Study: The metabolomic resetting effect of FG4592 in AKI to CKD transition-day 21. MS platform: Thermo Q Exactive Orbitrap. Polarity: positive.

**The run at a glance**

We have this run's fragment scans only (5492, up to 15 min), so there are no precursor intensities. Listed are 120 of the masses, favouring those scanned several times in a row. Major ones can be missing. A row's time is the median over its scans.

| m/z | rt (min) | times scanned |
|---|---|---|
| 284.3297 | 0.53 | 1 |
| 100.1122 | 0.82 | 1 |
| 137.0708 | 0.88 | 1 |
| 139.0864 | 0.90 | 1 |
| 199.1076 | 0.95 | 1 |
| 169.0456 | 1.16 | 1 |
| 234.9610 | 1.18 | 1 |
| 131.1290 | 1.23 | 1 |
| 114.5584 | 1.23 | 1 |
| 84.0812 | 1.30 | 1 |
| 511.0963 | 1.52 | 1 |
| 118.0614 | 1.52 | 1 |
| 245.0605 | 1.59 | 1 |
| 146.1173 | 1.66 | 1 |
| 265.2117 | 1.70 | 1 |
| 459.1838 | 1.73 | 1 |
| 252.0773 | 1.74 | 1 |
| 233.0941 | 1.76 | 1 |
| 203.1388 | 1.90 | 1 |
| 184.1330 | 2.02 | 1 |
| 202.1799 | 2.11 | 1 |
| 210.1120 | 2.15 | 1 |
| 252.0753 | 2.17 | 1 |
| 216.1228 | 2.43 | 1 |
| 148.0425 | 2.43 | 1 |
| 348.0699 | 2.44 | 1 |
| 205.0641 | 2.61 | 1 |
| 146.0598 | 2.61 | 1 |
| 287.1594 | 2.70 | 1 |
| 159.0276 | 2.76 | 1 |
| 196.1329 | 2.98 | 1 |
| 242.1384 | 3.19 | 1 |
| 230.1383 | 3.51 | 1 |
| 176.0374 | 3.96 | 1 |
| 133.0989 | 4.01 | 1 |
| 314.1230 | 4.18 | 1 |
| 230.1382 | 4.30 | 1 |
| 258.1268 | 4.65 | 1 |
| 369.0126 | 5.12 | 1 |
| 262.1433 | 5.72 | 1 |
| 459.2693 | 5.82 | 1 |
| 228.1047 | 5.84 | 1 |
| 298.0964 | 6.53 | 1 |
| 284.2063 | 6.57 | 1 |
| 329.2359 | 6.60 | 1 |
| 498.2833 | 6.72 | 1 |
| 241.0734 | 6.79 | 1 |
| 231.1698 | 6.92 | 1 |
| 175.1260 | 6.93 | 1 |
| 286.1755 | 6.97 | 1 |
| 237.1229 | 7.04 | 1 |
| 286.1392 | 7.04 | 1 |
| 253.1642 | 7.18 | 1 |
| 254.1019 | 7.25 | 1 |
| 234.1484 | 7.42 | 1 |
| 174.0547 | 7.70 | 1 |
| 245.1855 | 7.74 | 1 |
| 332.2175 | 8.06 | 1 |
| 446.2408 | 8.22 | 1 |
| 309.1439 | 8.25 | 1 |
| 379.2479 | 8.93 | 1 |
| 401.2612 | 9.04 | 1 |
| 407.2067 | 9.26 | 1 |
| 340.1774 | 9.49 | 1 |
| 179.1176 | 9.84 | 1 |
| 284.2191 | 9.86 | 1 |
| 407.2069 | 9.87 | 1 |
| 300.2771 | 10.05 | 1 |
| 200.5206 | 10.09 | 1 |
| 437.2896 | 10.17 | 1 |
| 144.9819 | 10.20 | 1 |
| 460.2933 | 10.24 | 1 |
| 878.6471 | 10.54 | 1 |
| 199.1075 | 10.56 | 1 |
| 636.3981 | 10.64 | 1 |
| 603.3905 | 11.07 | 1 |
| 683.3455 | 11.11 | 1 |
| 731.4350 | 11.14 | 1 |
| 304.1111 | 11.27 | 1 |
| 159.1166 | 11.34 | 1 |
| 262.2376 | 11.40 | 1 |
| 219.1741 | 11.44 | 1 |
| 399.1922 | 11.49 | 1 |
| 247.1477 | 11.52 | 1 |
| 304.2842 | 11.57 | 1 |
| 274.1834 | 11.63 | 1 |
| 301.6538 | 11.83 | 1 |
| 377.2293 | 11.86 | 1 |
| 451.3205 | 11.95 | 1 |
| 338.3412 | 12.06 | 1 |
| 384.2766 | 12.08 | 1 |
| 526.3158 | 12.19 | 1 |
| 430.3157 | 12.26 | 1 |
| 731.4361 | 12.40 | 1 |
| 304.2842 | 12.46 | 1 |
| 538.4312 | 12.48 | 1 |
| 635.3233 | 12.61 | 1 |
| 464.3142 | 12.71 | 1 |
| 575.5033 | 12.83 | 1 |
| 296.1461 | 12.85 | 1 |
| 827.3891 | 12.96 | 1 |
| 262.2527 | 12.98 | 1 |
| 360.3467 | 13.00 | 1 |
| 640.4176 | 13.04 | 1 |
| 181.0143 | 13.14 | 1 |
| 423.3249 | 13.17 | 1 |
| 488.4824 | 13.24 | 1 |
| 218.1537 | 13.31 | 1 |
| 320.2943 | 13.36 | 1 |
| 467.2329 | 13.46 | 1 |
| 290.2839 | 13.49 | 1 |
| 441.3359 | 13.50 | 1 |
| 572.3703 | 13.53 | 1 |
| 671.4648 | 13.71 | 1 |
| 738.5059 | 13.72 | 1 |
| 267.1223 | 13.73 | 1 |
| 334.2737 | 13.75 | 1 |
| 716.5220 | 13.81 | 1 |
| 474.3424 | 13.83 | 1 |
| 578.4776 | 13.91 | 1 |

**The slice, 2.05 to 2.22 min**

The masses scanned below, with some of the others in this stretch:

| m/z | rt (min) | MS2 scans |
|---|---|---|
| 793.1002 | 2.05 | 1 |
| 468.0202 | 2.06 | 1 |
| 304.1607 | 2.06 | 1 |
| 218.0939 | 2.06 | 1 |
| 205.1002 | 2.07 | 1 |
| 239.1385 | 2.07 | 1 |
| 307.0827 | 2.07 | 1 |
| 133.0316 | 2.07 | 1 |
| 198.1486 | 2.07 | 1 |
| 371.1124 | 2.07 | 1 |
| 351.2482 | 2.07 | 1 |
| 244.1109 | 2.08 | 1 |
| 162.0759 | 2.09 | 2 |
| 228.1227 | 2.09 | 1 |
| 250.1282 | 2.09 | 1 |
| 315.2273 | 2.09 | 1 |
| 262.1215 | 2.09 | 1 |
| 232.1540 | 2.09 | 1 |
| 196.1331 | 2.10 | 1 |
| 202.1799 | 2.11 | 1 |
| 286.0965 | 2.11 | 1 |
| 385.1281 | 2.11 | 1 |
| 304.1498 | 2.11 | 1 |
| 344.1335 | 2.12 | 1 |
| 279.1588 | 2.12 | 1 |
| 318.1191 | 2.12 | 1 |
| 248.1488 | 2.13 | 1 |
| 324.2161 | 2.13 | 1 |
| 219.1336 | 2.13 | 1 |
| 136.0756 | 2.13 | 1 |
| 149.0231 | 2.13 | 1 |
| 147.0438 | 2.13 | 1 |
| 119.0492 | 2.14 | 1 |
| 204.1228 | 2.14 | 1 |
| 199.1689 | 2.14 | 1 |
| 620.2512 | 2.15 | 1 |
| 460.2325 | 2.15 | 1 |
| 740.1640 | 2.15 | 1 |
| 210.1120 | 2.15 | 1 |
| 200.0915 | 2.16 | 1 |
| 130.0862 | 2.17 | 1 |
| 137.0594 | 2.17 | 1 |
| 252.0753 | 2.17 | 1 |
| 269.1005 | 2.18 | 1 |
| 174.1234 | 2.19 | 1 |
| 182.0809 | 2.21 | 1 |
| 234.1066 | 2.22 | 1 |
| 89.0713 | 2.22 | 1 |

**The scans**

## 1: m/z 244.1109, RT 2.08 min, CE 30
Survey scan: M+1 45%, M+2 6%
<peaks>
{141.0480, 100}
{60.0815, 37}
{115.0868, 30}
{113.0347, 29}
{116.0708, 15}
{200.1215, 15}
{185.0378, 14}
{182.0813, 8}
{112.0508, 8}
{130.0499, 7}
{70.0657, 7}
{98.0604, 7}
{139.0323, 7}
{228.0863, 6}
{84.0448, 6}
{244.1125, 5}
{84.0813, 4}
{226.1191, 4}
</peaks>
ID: Losses from the precursor: CO2 to 200.1215, C3H9N to 185.0378. Low-mass fragments fit 116.0708 C5H10NO2+, 115.0868 C5H11N2O+, 113.0347 C4H5N2O2+, 112.0508 C4H6N3O+, 98.0604 C5H8NO+, 84.0448 C4H6NO+, 70.0657 C4H8N+, 60.0815 C3H10N+. No confident formula. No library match.

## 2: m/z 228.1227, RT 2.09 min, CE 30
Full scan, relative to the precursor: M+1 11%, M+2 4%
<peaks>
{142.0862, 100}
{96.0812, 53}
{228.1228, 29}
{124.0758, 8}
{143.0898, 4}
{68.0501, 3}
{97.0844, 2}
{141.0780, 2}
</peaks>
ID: Ion formula C11H18NO4+; adduct and structure open. (p = 1.00).
Assigned peaks:
  96.0812 = C6H10N+
  124.0758 = C7H10NO+
  142.0862 = C7H12NO2+ (loss of C4H6O2)
  228.1228 = C11H18NO4+ (precursor)

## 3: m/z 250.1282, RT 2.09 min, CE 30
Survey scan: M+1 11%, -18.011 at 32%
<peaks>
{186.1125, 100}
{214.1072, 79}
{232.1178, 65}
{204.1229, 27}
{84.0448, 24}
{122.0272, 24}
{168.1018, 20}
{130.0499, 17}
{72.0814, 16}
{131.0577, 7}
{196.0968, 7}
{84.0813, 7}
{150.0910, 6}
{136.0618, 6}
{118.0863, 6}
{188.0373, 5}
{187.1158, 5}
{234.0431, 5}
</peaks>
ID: Ion C10H20NO6+, likely [M+H]+ of C10H19NO6; structure open. (p = 0.97). Likely class: Carboxylic acids and derivatives.
Chance of each structure for C10H19NO6 [M+H]+:
  14% CC(C)C(NCC1(O)OCC(O)C1O)C(=O)O (in silico)
  13% CC(C)C(NCC(=O)C(O)C(O)CO)C(=O)O
  4% O=C(O)CCCCNCC1(O)OCC(O)C1O
  69% not listed
Assigned peaks:
  72.0814 = C4H10N+
  84.0448 = C4H6NO+
  84.0813 = C5H10N+
  118.0863 = C5H12NO2+
  130.0499 = C5H8NO3+
  136.0618 = C4H10NO4+
  150.0910 = C9H12NO+
  168.1018 = C9H14NO2+
  186.1125 = C9H16NO3+ (loss of CH2O2 + H2O)
  196.0968 = C10H14NO3+ (loss of 3 H2O)
  204.1229 = C9H18NO4+ (loss of CH2O2)
  214.1072 = C10H16NO4+ (loss of 2 H2O)
  232.1178 = C10H18NO5+ (loss of H2O)

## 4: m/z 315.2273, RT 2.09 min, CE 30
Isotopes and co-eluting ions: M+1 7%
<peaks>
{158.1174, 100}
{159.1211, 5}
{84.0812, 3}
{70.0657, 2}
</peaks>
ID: Ion formula C16H31N2O4+; adduct and structure open. (p = 0.97).
Assigned peaks:
  158.1174 = C8H16NO2+

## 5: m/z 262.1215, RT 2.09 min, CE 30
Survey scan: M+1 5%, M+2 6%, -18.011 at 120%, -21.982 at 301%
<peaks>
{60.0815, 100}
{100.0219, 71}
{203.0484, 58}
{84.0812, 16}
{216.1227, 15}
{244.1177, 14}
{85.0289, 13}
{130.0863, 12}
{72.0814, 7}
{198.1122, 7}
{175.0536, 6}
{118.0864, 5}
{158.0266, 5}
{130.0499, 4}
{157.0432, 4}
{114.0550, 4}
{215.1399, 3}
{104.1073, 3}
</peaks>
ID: Ion formula probably C10H20N3O3S+. This ion alone may not settle the call. (p = 0.81).
Assigned peaks:
  60.0815 = C3H10N+
  72.0814 = C4H10N+
  84.0812 = C5H10N+
  85.0289 = C4H5O2+
  100.0219 = C4H6NS+
  118.0864 = C5H12NO2+
  130.0499 = C5H8NO3+
  130.0863 = C6H12NO2+
  157.0432 = C6H9N2OS+
  158.0266 = C6H8NO2S+
  175.0536 = C6H11N2O2S+ (loss of C4H9NO)
  198.1122 = C10H16NO3+ (loss of H4N2S)
  203.0484 = C7H11N2O3S+ (loss of C3H9N)

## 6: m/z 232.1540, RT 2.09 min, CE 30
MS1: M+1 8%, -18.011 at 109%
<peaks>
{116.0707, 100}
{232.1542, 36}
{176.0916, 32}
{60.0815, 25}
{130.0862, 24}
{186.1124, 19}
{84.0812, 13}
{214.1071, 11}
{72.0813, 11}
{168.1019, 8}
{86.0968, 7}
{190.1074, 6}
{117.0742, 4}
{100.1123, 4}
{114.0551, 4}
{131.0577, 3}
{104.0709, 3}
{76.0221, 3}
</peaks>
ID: Ion formula C11H22NO4+; adduct and structure open. (p = 0.99). Likely class: Carboxylic acids and derivatives.
Assigned peaks:
  60.0815 = C3H10N+
  72.0813 = C4H10N+
  84.0812 = C5H10N+
  86.0968 = C5H12N+
  100.1123 = C6H14N+
  116.0707 = C5H10NO2+
  130.0862 = C6H12NO2+
  168.1019 = C9H14NO2+
  176.0916 = C7H14NO4+ (loss of C4H8)
  186.1124 = C9H16NO3+ (loss of C2H6O)
  190.1074 = C8H16NO4+ (loss of C3H6)
  232.1542 = C11H22NO4+ (precursor)

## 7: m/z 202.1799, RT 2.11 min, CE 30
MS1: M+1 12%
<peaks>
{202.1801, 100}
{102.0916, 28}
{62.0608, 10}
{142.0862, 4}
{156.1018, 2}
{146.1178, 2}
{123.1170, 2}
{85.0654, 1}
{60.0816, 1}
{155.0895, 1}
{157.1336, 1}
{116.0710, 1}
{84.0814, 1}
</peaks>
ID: Likely 4-Hydroxy-1-(2-hydroxyethyl)-2,2,6,6-tetramethylpiperidine, CC1(C)CC(O)CC(C)(C)N1CCO (C11H23NO2, [M+H]+). (p = 0.77). Likely class: Piperidines.
Chance of each structure for C11H23NO2 [M+H]+:
  77% 4-Hydroxy-1-(2-hydroxyethyl)-2,2,6,6-tetramethylpiperidine, CC1(C)CC(O)CC(C)(C)N1CCO
  4% 1-(2-hydroxyethyl)-2,2,5,6-tetramethylpiperidin-4-ol, CC1C(O)CC(C)(C)N(CCO)C1C
  4% 1-(2-hydroxyethyl)-2,2,5,5-tetramethylpiperidin-4-ol, CC1(C)CN(CCO)C(C)(C)CC1O
  15% not listed
Assigned peaks:
  60.0816 = C3H10N+
  62.0608 = C2H8NO+
  85.0654 = C5H9O+
  102.0916 = C5H12NO+
  123.1170 = C9H15+
  146.1178 = C7H16NO2+ (loss of C4H8)
  202.1801 = C11H24NO2+ (precursor)

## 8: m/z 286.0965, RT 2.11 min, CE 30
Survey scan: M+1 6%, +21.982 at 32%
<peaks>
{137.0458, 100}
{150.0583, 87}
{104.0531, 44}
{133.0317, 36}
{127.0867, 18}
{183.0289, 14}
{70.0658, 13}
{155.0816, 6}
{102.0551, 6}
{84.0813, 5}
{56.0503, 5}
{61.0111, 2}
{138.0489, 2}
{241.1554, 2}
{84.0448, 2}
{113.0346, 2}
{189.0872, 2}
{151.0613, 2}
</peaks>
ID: Tentative formulas, best first: C10H16N5O3S+ 0.60. The first would be C10H15N5O3S as [M+H]+. Under C10H16N5O3S+: peaks explained: 155.0816 C7H11N2O2+, 150.0583 C5H12NO2S+, 137.0458 C5H5N4O+, 133.0317 C5H9O2S+, 127.0867 C6H11N2O+, 104.0531 C4H10NS+, 102.0551 C4H8NO2+, 84.0813 C5H10N+, 70.0658 C4H8N+, 56.0503 C3H6N+. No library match.

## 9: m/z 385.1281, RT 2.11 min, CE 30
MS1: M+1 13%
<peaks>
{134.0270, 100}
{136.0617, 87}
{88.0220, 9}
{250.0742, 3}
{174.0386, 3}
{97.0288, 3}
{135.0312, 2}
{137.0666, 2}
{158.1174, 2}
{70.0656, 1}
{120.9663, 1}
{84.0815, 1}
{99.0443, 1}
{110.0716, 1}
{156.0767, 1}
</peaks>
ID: [M+H]+, C14H20N6O5S, Nc1ncnc2c1ncn2C1OC(CSCCC(N)C(=O)O)C(O)C1O, S-adenosylhomocysteine [level 2]. Class: Nucleosides, nucleotides, and analogues > 5-deoxyribonucleosides.
Assigned peaks:
  88.0220 = C3H6NS+
  97.0288 = C5H5O2+
  99.0443 = C5H7O2+
  134.0270 = C4H8NO2S+ (piece *SCCC(N)C(=O)O)
  250.0742 = C9H16NO5S+ (piece *C1OC(CSCCC(N)C(=O)O)C(O)C1O)

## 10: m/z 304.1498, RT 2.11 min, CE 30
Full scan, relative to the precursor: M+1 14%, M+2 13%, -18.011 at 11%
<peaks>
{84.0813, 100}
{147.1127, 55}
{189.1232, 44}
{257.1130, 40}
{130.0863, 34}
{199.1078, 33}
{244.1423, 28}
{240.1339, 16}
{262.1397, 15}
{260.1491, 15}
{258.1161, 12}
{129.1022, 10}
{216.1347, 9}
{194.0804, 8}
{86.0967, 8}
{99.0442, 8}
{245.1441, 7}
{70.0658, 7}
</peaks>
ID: Ion C12H22N3O6+, likely [M+H]+ of C12H21N3O6; structure open. (p = 0.95). Likely class: Carboxylic acids and derivatives.
Assigned peaks:
  70.0658 = C4H8N+
  84.0813 = C5H10N+
  86.0967 = C5H12N+
  99.0442 = C5H7O2+
  129.1022 = C6H13N2O+
  130.0863 = C6H12NO2+
  147.1127 = C6H15N2O2+
  189.1232 = C8H17N2O3+
  199.1078 = C9H15N2O3+
  216.1347 = C9H18N3O3+ (loss of C3H4O3)
  240.1339 = C11H18N3O3+ (loss of CH2O2 + H2O)
  257.1130 = C11H17N2O5+ (loss of CH5NO)
  262.1397 = C10H20N3O5+ (loss of C2H2O)

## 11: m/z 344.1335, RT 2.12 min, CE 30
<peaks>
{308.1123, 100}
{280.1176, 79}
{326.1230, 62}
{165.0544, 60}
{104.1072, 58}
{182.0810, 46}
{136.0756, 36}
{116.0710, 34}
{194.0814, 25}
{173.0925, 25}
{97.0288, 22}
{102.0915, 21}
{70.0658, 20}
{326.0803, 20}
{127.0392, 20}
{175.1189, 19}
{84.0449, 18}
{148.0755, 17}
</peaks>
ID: Ion formula C15H22NO8+; adduct and structure open. (p = 1.00). Likely class: Carboxylic acids and derivatives.
Assigned peaks:
  70.0658 = C4H8N+
  84.0449 = C4H6NO+
  97.0288 = C5H5O2+
  102.0915 = C5H12NO+
  104.1072 = C5H14NO+
  116.0710 = C5H10NO2+
  127.0392 = C6H7O3+
  136.0756 = C8H10NO+
  148.0755 = C9H10NO+
  165.0544 = C9H9O3+
  182.0810 = C9H12NO3+
  194.0814 = C10H12NO3+
  280.1176 = C14H18NO5+ (loss of CH2O2 + H2O)
  326.1230 = C15H20NO7+ (loss of H2O)

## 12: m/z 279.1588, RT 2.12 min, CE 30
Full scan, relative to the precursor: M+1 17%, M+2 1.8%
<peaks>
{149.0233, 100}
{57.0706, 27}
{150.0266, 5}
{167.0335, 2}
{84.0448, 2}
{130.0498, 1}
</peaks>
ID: [M+H]+ of C16H22O4; a weak lead is Dibutyl phthalate, CCCCOC(=O)c1ccccc1C(=O)OCCCC or something close to it. (p = 0.55). Likely class: Benzene and substituted derivatives.
Assigned peaks:
  57.0706 = C4H9+
  149.0233 = C8H5O3+

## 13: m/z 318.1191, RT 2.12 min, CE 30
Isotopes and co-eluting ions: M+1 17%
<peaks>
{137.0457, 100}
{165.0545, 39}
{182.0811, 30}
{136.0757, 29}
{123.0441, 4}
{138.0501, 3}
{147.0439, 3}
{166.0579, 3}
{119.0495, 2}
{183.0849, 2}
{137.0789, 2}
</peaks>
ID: Tentative formulas, best first: C14H16N5O4+ 0.85; C14H24NO3S2+ 0.13. The first would be C14H15N5O4 as [M+H]+. Under C14H16N5O4+: assigned product ions: 182.0811 C9H12NO3+, 165.0545 C9H9O3+, 137.0457 C5H5N4O+, 136.0757 C8H10NO+. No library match.

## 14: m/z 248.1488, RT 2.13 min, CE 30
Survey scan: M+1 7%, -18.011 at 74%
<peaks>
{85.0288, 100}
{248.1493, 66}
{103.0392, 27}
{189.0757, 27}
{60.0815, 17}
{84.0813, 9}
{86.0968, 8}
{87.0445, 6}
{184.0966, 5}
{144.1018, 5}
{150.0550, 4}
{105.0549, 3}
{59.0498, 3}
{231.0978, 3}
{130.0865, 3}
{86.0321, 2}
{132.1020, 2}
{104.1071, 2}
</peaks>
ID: Fragments are those of a acylcarnitine. Mass fits CAR 4:0;O, C11H21NO5, as [M+H]+. The places of the oxygens and of any double bond are not determined.
Assigned peaks:
  60.0815 = C3H10N+
  84.0813 = C5H10N+
  85.0288 = C4H5O2+
  86.0968 = C5H12N+
  87.0445 = C4H7O2+
  103.0392 = C4H7O3+
  144.1018 = C7H14NO2+
  150.0550 = C8H8NO2+
  184.0966 = C9H14NO3+
  189.0757 = C8H13O5+ (loss of C3H9N)
  248.1493 = C11H22NO5+ (precursor)

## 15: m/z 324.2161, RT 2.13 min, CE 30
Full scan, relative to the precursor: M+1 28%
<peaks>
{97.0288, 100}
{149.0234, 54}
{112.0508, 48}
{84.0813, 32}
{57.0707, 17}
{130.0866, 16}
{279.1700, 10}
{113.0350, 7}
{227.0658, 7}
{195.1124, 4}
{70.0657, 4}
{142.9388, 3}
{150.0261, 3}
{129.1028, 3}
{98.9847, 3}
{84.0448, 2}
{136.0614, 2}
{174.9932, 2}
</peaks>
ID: Ion formula C18H30NO4+; adduct and structure open. (p = 0.98). Likely class: Benzene and substituted derivatives. This scan alone may not settle the call.
Assigned peaks:
  57.0707 = C4H9+
  97.0288 = C5H5O2+
  149.0234 = C8H5O3+

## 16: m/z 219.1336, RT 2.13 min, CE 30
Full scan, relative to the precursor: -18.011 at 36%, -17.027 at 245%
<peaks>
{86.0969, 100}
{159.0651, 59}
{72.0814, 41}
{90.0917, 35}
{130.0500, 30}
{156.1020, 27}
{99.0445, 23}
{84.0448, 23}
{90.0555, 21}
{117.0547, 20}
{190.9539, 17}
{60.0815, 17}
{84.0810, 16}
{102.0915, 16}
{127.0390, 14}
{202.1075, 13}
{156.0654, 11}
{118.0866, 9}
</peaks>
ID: Ion C9H19N2O4+, likely [M+H]+ of C9H18N2O4; structure open. (p = 0.84). Likely class: Carboxylic acids and derivatives.
Assigned peaks:
  60.0815 = C3H10N+
  72.0814 = C4H10N+
  84.0448 = C4H6NO+
  84.0810 = C5H10N+
  86.0969 = C5H12N+
  90.0555 = C3H8NO2+
  90.0917 = C4H12NO+
  99.0445 = C5H7O2+
  102.0915 = C5H12NO+
  117.0547 = C5H9O3+
  118.0866 = C5H12NO2+
  127.0390 = C6H7O3+
  130.0500 = C5H8NO3+ (loss of C4H11NO)
  156.0654 = C7H10NO3+
  156.1020 = C8H14NO2+ (loss of CH5NO2)
  159.0651 = C7H11O4+ (loss of C2H8N2)
  202.1075 = C9H16NO4+ (loss of NH3)

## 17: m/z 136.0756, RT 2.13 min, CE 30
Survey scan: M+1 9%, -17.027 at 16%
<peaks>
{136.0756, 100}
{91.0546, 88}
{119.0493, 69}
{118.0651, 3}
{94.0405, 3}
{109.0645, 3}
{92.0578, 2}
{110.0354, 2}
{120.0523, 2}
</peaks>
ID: Ion formula C8H10NO+; adduct and structure open. (p = 1.00).
Assigned peaks:
  91.0546 = C7H7+ (loss of CH3NO)
  119.0493 = C8H7O+ (loss of NH3)
  136.0756 = C8H10NO+ (precursor)

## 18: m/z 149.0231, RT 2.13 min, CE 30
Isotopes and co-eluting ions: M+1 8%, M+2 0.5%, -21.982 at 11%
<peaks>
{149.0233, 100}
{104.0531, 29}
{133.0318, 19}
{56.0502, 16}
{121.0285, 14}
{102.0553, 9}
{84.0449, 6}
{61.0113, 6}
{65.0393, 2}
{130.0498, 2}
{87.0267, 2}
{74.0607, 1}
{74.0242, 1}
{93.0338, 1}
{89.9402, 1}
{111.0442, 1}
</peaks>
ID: Ion formula probably C8H5O3+. May be an in-source fragment.

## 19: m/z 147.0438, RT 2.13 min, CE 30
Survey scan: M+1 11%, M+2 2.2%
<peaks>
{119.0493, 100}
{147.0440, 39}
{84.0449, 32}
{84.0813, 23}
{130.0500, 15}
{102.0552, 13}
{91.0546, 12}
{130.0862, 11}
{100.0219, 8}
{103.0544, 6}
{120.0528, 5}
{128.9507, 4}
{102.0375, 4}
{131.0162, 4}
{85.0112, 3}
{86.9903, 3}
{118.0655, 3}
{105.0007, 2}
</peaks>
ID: Losses from the precursor: CO to 119.0493. Low-mass fragments fit 103.0544 C8H7+, 91.0546 C7H7+, 84.0813 C5H10N+, 84.0449 C4H6NO+. No confident formula. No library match.

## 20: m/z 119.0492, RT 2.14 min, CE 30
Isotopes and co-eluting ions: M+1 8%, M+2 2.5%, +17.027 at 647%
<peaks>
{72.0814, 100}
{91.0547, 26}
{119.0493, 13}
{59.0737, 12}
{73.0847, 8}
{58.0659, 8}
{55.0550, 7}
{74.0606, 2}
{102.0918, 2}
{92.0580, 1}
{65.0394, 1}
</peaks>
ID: Ion formula probably C8H7O+.

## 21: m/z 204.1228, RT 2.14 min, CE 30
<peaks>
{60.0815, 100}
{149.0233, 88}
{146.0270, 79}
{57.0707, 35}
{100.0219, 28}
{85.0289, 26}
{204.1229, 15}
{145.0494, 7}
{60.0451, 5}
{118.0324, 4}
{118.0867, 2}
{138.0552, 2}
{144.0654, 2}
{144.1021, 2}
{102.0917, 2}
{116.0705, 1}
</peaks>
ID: Ion formula C9H18NO4+; adduct and structure open. The spectrum may be mixed.

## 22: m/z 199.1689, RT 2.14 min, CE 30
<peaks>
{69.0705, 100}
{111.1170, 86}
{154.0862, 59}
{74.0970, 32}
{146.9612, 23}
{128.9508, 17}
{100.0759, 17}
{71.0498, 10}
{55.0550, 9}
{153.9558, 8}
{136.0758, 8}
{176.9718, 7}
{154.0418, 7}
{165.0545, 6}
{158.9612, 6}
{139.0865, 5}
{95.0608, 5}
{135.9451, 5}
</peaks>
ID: Ion formula C12H23O2+; adduct and structure open. (p = 0.94).
Assigned peaks:
  55.0550 = C4H7+
  69.0705 = C5H9+
  71.0498 = C4H7O+
  111.1170 = C8H15+ (loss of C4H8O2)

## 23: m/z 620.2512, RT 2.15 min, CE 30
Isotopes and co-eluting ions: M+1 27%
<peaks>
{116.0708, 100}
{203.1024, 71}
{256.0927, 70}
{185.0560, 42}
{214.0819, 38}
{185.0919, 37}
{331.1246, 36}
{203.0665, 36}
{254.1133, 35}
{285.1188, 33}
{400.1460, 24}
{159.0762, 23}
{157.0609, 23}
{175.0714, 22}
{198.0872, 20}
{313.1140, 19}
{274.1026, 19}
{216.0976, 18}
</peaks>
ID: Low-mass fragments fit 157.0609 C6H9N2O3+, 116.0708 C5H10NO2+. Tentative formulas, best first: C23H38N7O13+ 0.35. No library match.

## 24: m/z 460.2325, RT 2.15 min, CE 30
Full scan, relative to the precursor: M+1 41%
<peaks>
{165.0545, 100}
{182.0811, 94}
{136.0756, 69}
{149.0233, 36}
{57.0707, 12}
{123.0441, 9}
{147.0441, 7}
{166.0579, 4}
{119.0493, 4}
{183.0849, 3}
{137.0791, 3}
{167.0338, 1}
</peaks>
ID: Tentative formulas, best first: C25H34NO7+ 0.90. Under C25H34NO7+: assigned ions: 182.0811 C9H12NO3+, 165.0545 C9H9O3+, 149.0233 C8H5O3+, 147.0441 C9H7O2+, 136.0756 C8H10NO+, 123.0441 C7H7O2+, 57.0707 C4H9+. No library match.

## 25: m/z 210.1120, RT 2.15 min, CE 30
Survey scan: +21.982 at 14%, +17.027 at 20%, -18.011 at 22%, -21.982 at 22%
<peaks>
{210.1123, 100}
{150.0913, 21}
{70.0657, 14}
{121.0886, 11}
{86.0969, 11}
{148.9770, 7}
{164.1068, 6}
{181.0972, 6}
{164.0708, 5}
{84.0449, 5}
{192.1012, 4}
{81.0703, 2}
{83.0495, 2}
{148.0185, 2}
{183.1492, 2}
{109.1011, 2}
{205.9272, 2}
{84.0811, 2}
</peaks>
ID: Ion formula C11H16NO3+; adduct and structure open. (p = 0.98).
Assigned peaks:
  70.0657 = C4H8N+
  81.0703 = C6H9+
  83.0495 = C5H7O+
  84.0449 = C4H6NO+
  84.0811 = C5H10N+
  86.0969 = C5H12N+
  109.1011 = C8H13+
  121.0886 = C8H11N+•
  150.0913 = C9H12NO+ (loss of C2H4O2)
  164.0708 = C9H10NO2+ (loss of C2H6O)
  164.1068 = C10H14NO+ (loss of CH2O2)
  210.1123 = C11H16NO3+ (precursor)

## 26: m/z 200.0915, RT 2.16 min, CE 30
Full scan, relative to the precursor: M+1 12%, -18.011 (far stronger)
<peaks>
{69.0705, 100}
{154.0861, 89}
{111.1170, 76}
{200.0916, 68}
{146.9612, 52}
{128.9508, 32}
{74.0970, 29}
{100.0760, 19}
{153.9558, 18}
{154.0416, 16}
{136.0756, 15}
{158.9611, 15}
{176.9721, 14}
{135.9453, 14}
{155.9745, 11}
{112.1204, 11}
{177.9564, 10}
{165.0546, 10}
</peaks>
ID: Ion formula probably C9H14NO4+.

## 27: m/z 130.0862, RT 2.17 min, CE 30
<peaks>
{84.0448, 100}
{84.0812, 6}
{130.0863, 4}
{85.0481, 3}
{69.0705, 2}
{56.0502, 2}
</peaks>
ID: [M+H]+ of C6H11NO2; best candidate, uncertain: Pipecolic acid, O=C(O)C1CCCCN1. (p = 0.65) Likely class: Carboxylic acids and derivatives. The spectrum may be mixed.
Chance of each structure for C6H11NO2 [M+H]+:
  65% Pipecolic acid, O=C(O)C1CCCCN1
  35% not listed
Assigned peaks:
  84.0448 = C4H6NO+ (loss of C2H6O)
  84.0812 = C5H10N+ (loss of CH2O2)
  130.0863 = C6H12NO2+ (precursor)

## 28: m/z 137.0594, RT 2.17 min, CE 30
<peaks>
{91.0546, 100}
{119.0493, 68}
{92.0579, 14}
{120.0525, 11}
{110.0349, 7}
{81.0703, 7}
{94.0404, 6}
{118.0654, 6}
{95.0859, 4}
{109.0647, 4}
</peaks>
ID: Ion C8H9O2+, likely [M+H]+ of C8H8O2; structure open. (p = 0.79).
Chance of each structure for C8H8O2 [M+H]+:
  16% 3,4-Dihydroxystyrene, C=Cc1ccc(O)c(O)c1
  4% 2-hydroxy-3-methylcyclohepta-2,4,6-trien-1-one, Cc1ccccc(=O)c1O
  3% 2'-Hydroxyacetophenone, CC(=O)c1ccccc1O
  3% Phenylacetic acid, O=C(O)Cc1ccccc1
  74% not listed
Assigned peaks:
  81.0703 = C6H9+ (loss of C2O2)
  91.0546 = C7H7+ (loss of CH2O2)
  109.0647 = C7H9O+ (loss of CO)
  119.0493 = C8H7O+ (loss of H2O)

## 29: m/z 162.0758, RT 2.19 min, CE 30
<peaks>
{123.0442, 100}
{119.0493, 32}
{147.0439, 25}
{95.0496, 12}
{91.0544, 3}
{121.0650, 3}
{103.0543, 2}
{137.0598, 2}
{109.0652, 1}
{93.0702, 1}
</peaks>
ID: Ion formula probably C6H12NO4+. Some main peaks are unassigned, so the spectrum may be mixed. The spectrum may be mixed.

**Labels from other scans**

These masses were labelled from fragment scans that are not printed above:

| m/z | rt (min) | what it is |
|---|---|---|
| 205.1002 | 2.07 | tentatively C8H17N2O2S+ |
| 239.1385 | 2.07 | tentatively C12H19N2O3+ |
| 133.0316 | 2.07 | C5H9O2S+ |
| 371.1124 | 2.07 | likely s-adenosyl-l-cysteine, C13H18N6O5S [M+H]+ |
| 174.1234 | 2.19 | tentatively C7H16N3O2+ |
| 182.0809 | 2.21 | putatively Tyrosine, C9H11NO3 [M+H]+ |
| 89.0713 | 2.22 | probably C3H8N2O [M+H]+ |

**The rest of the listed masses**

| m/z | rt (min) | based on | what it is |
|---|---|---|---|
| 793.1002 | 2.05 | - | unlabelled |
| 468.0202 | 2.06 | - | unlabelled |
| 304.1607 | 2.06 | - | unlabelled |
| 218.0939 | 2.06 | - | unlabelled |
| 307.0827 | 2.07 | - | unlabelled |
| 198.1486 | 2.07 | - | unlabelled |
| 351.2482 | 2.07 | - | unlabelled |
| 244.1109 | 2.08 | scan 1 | unlabelled |
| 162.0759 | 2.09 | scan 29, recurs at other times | tentatively C6H12NO4+ (the spectrum may be mixed) (perhaps background, or a peak's tail) |
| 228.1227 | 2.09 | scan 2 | C11H18NO4+ |
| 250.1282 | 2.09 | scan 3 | probably C10H19NO6 [M+H]+ |
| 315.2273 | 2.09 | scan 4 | C16H31N2O4+ |
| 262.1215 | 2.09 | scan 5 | tentatively C10H20N3O3S+ |
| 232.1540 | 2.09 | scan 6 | C11H22NO4+ |
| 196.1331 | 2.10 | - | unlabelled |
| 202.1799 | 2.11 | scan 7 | likely 4-Hydroxy-1-(2-hydroxyethyl)-2,2,6,6-tetramethylpiperidine, C11H23NO2 [M+H]+, usually a lab contaminant |
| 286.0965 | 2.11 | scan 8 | unlabelled |
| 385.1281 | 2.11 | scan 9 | putatively S-adenosylhomocysteine, C14H20N6O5S [M+H]+ |
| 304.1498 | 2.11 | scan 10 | probably C12H21N3O6 [M+H]+ |
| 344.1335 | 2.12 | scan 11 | C15H22NO8+ |
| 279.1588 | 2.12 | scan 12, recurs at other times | tentatively Dibutyl phthalate or an isomer, C16H22O4 [M+H]+, usually a lab contaminant (perhaps background, or a peak's tail) |
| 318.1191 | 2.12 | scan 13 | unlabelled |
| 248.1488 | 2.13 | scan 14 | CAR 4:0;O, C11H21NO5 [M+H]+ |
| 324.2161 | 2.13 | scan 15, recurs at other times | probably C18H30NO4+ (perhaps background, or a peak's tail) |
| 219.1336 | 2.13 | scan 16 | probably C9H18N2O4 [M+H]+ |
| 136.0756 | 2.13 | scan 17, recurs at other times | C8H10NO+ (perhaps background, or a peak's tail) |
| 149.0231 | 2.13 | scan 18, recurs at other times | tentatively C8H5O3+ (perhaps background, or a peak's tail) |
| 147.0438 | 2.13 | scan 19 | unlabelled |
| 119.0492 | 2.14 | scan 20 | tentatively C8H7O+ |
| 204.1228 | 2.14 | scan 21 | probably C9H18NO4+ (the spectrum may be mixed) |
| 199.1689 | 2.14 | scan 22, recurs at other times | C12H23O2+ (perhaps background, or a peak's tail) |
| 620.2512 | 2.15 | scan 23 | unlabelled |
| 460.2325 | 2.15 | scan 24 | unlabelled |
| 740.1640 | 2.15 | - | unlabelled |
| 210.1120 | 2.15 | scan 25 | C11H16NO3+ |
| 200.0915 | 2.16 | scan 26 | tentatively C9H14NO4+ |
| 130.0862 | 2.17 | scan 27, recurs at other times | tentatively Pipecolic acid, C6H11NO2 [M+H]+ (the spectrum may be mixed) (perhaps background, or a peak's tail) |
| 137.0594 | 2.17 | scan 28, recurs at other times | probably C8H8O2 [M+H]+ (perhaps background, or a peak's tail) |
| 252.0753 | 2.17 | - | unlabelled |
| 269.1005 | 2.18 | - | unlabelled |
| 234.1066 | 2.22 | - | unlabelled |